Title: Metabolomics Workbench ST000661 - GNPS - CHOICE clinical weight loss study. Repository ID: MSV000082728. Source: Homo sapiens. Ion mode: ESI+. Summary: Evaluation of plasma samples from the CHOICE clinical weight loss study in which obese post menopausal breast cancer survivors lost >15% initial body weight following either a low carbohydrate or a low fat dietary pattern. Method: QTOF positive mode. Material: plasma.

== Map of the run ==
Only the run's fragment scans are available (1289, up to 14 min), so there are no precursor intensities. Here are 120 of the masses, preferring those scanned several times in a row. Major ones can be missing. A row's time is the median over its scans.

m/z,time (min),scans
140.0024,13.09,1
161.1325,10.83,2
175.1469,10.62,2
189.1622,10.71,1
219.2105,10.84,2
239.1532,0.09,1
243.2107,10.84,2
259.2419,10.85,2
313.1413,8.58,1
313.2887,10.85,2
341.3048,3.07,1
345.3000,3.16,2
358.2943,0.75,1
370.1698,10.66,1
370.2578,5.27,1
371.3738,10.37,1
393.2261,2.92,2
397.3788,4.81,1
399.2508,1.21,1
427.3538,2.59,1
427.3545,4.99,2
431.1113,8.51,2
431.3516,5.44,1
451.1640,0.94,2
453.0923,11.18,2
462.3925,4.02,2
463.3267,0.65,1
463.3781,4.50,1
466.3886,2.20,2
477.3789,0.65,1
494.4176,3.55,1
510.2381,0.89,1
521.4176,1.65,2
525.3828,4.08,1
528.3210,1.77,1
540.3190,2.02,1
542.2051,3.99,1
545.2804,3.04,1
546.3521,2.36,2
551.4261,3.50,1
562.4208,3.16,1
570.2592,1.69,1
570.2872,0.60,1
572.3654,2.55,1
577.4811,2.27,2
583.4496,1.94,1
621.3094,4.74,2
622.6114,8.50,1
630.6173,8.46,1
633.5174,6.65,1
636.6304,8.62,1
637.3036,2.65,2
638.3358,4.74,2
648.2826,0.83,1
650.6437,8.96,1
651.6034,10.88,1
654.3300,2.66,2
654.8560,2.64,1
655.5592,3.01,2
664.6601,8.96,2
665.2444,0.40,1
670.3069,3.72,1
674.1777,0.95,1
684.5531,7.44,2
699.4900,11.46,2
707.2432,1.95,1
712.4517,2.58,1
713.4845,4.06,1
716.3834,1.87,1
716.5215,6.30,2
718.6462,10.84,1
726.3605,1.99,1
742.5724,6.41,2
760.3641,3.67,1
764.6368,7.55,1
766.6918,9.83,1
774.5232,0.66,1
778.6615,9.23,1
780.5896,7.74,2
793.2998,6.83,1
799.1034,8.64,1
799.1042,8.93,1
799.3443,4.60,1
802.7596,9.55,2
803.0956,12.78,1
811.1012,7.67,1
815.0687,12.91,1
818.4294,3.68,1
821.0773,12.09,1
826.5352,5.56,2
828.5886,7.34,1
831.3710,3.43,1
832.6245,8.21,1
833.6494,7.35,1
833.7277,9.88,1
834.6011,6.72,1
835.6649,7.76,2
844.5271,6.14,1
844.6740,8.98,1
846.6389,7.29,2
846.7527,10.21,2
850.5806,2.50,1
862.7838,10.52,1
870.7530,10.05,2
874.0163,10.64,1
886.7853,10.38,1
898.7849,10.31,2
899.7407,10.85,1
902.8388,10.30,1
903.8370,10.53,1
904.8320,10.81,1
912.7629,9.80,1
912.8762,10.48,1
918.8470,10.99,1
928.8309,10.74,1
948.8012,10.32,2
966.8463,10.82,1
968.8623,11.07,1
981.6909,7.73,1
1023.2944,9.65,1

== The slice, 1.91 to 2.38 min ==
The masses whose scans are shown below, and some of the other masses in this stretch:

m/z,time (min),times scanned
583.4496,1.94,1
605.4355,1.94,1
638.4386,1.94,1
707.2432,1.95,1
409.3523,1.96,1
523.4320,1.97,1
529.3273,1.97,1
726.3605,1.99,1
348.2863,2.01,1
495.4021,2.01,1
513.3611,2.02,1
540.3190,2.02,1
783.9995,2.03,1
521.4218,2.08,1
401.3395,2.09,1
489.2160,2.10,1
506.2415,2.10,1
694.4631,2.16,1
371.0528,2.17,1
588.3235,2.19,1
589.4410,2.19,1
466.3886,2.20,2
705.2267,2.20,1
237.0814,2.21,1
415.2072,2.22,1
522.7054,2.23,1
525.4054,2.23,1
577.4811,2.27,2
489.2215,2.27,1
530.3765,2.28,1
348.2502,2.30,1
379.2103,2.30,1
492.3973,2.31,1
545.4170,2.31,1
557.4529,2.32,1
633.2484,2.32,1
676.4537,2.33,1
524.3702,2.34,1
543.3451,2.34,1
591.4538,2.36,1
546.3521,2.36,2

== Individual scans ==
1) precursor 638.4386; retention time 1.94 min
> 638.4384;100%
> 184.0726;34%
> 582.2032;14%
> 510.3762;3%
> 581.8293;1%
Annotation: Ion formula probably C32H65NO9P+. A better scan would help confirm this. (p = 0.74)

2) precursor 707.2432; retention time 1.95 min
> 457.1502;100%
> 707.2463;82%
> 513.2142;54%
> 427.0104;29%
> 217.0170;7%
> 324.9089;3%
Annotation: Level 4: C26H48N2O16PS+.

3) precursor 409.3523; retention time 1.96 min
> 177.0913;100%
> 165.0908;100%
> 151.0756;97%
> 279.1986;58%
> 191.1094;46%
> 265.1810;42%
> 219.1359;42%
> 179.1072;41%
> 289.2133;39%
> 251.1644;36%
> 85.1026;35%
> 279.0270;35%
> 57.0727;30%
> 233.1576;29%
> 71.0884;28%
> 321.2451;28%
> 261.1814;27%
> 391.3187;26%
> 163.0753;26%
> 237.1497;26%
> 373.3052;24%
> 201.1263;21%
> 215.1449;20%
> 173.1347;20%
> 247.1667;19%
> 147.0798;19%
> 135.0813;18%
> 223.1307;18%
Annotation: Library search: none. No formula scored well. By mass alone: 135.0813 C9H11O+.

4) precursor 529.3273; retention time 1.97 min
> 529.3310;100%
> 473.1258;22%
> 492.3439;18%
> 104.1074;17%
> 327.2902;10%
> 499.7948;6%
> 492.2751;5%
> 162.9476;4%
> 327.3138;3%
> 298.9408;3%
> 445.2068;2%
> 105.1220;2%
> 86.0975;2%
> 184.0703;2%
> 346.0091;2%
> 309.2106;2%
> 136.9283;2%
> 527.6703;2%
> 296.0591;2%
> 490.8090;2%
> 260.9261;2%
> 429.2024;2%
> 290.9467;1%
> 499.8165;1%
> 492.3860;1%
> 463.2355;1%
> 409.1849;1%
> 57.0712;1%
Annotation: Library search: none. No formula scored well. By mass alone: 104.1074 C5H14NO+, 86.0975 C5H12N+. Commonly read as 104.1074 (choline), though other structures fit.

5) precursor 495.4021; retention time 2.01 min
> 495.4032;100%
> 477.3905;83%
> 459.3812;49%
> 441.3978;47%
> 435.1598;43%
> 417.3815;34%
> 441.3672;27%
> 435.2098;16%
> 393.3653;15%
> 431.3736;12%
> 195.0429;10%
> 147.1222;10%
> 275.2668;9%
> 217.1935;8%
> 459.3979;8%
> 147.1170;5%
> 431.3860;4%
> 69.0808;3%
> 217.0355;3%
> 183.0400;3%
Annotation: Ion formula probably C30H55O5+. A better scan would help confirm this.

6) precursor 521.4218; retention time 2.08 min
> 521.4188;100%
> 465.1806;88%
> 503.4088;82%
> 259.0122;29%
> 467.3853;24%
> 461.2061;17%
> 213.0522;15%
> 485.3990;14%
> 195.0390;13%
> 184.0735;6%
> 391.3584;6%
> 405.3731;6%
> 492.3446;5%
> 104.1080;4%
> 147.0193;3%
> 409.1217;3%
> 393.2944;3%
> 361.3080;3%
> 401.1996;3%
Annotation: Ion formula probably C32H57O5+. A better scan would help confirm this.

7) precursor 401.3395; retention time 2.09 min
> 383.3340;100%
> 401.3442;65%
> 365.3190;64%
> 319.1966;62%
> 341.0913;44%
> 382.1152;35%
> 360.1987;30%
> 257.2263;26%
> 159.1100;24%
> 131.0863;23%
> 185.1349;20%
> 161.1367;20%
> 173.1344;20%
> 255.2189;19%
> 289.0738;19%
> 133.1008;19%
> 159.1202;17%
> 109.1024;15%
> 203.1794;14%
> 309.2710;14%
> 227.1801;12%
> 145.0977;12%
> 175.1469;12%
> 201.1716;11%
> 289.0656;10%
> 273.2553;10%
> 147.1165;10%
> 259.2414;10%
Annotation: Composition C27H45O2+; not identified further.

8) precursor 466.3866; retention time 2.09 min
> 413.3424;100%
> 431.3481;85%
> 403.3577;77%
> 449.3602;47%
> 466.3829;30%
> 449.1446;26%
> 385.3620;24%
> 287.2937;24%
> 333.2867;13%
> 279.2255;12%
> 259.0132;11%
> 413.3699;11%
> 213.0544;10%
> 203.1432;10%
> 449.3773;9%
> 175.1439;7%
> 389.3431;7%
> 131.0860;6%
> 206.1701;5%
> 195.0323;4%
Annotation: Ion formula probably C28H52NO4+. This ion alone may not settle the call.

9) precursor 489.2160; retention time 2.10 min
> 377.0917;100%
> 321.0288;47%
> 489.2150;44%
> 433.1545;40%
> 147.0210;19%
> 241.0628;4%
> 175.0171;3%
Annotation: Ion formula probably C23H39O7P2+. This ion alone may not settle the call. (p = 0.80).
Peaks: m/z 147.0210 C5H8O3P+ | m/z 321.0288 C11H15O7P2+ | m/z 377.0917 C15H23O7P2+ | m/z 433.1545 C19H31O7P2+ loss of C4H8 | m/z 489.2150 precursor

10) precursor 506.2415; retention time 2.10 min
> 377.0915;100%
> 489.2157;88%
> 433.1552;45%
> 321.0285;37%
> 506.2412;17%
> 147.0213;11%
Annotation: Likely formula C23H38O7P2 ([M+NH4]+, ion C23H42NO7P2+). (p = 0.81).
Chance of each structure for C23H38O7P2 [M+NH4]+: CC(C)(C)c1cc(C(C)(C)C)c(OP2OCC3(CO2)COP(=O)(O)OC3)c(C(C)(C)C)c1 (in silico), p=0.18 | something else, p=0.82
Peaks: m/z 147.0213 C5H8O3P+ | m/z 321.0285 C11H15O7P2+ | m/z 377.0915 C15H23O7P2+ | m/z 433.1552 C19H31O7P2+ loss of C4H11N | m/z 489.2157 C23H39O7P2+ loss of NH3 | m/z 506.2412 precursor

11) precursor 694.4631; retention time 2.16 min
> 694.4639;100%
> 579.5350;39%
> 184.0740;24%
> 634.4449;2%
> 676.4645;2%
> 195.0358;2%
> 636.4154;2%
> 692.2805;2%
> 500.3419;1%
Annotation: Ion formula probably C35H69NO10P+.

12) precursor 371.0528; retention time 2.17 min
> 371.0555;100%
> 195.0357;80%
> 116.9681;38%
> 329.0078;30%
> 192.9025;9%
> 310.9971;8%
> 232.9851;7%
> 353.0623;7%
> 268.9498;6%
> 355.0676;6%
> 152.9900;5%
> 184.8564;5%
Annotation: Reads as metal adduct ion. (p = 0.78)

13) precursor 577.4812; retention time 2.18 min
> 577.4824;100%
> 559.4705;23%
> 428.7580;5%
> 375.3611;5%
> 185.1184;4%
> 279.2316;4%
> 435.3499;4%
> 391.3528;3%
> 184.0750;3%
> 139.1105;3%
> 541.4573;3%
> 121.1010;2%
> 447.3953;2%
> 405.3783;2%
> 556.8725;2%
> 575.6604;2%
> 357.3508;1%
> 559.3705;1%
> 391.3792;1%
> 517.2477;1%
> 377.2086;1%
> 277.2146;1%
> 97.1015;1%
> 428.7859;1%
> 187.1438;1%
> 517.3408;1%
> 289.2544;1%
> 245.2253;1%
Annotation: Ion formula probably C36H65O5+. (p = 0.54).
Peaks: m/z 97.1015 C7H13+ | m/z 121.1010 C9H13+ | m/z 185.1184 C10H17O3+ | m/z 279.2316 C18H31O2+ | m/z 357.3508 C26H45+ | m/z 375.3611 C26H47O+ | m/z 435.3499 C27H47O4+ | m/z 559.4705 C36H63O4+ loss of H2O | m/z 577.4824 precursor

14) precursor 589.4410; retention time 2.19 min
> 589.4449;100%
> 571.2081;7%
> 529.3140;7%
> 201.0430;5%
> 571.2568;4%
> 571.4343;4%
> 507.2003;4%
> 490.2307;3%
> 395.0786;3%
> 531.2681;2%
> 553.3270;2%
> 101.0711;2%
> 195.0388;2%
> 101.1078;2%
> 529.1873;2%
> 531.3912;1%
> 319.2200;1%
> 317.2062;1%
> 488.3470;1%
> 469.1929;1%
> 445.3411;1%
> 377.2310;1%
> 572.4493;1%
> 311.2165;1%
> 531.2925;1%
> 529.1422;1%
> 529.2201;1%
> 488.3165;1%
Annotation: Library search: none. No formula scored well. Neutral losses: H2O to 571.4343. By mass alone: 101.1078 C5H13N2+, 101.0711 C4H9N2O+.

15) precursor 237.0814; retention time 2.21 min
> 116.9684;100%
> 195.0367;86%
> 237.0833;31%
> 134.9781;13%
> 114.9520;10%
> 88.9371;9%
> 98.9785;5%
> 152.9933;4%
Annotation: Reads as inorganic or metal-containing ion. (p = 0.93)

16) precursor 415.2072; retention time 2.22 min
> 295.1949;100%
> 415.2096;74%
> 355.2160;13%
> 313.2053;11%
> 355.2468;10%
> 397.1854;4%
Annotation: Ion formula probably C22H32NaO6+. This ion alone may not settle the call. Much of the strong signal is not assigned to this ion.

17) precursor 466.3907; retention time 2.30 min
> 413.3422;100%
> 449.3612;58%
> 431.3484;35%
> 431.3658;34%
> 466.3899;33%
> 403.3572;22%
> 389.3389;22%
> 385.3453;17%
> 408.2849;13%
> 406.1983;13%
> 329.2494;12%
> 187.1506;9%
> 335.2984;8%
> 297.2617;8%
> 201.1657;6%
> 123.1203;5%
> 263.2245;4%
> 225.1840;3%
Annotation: Tentatively the lipid FA 28:4;O2 (C28H48O4, [M+NH4]+). A better scan would help confirm this. (p = 0.53).
Peaks: m/z 385.3453 C27H45O+ | m/z 403.3572 C27H47O2+ loss of CH5NO2 | m/z 413.3422 C28H45O2+ loss of 2 H2O + NH3 | m/z 449.3612 C28H49O4+ loss of NH3 | m/z 466.3899 precursor

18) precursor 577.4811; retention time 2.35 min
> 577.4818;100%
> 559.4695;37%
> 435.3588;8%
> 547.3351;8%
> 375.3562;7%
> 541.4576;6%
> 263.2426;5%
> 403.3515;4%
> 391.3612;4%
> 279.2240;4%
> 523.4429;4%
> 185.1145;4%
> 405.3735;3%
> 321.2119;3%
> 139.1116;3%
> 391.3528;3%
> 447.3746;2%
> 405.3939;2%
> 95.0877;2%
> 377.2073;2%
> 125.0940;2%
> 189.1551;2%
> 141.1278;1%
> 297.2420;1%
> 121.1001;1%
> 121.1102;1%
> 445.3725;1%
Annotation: Composition C36H65O5+; not identified further. A better scan would help confirm this.

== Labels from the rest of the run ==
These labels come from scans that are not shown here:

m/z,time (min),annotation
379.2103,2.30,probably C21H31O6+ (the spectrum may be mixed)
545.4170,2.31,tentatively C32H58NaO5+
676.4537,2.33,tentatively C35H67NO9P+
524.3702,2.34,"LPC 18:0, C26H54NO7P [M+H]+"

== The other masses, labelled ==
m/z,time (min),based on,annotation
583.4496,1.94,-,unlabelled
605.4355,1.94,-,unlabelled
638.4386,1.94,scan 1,tentatively C32H65NO9P+
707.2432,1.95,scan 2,C26H48N2O16PS+
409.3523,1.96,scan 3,unlabelled
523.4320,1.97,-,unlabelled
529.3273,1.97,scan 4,unlabelled
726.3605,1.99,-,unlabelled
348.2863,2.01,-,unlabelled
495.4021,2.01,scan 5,tentatively C30H55O5+
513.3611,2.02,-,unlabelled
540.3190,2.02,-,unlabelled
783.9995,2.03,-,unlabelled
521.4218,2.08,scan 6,tentatively C32H57O5+
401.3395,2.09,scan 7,probably C27H45O2+
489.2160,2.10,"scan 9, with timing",probably [M+H]+ of the molecule that gives 506.2415 (C23H38O7P2)
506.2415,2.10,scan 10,probably C23H38O7P2 [M+NH4]+
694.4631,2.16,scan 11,tentatively C35H69NO10P+
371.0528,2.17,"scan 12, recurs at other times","probably a metal adduct ion (perhaps background, or a peak's tail)"
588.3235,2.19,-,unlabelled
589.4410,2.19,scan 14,unlabelled
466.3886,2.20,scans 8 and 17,"tentatively FA 28:4;O2, C28H48O4 [M+NH4]+"
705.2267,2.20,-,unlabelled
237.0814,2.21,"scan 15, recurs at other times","probably an inorganic or metal-containing ion (perhaps background, or a peak's tail)"
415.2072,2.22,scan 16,tentatively C22H32NaO6+ (the spectrum may be mixed)
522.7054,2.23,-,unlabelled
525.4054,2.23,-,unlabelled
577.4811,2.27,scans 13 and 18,tentatively C36H65O5+
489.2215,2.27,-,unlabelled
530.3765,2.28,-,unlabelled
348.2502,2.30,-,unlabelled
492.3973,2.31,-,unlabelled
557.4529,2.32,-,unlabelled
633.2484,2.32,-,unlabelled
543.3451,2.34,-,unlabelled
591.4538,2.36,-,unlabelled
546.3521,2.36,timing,probably [M+Na]+ of the molecule that gives 524.3702 (LPC 18:0)

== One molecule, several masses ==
- At 2.10 min, 2 masses probably come from one molecule, C23H38O7P2: 506.2415 [M+NH4]+ and 489.2160 [M+H]+.
- At 2.34 min, 2 masses probably come from one molecule, LPC 18:0 (C26H54NO7P): 524.3702 [M+H]+ and 546.3521 [M+Na]+.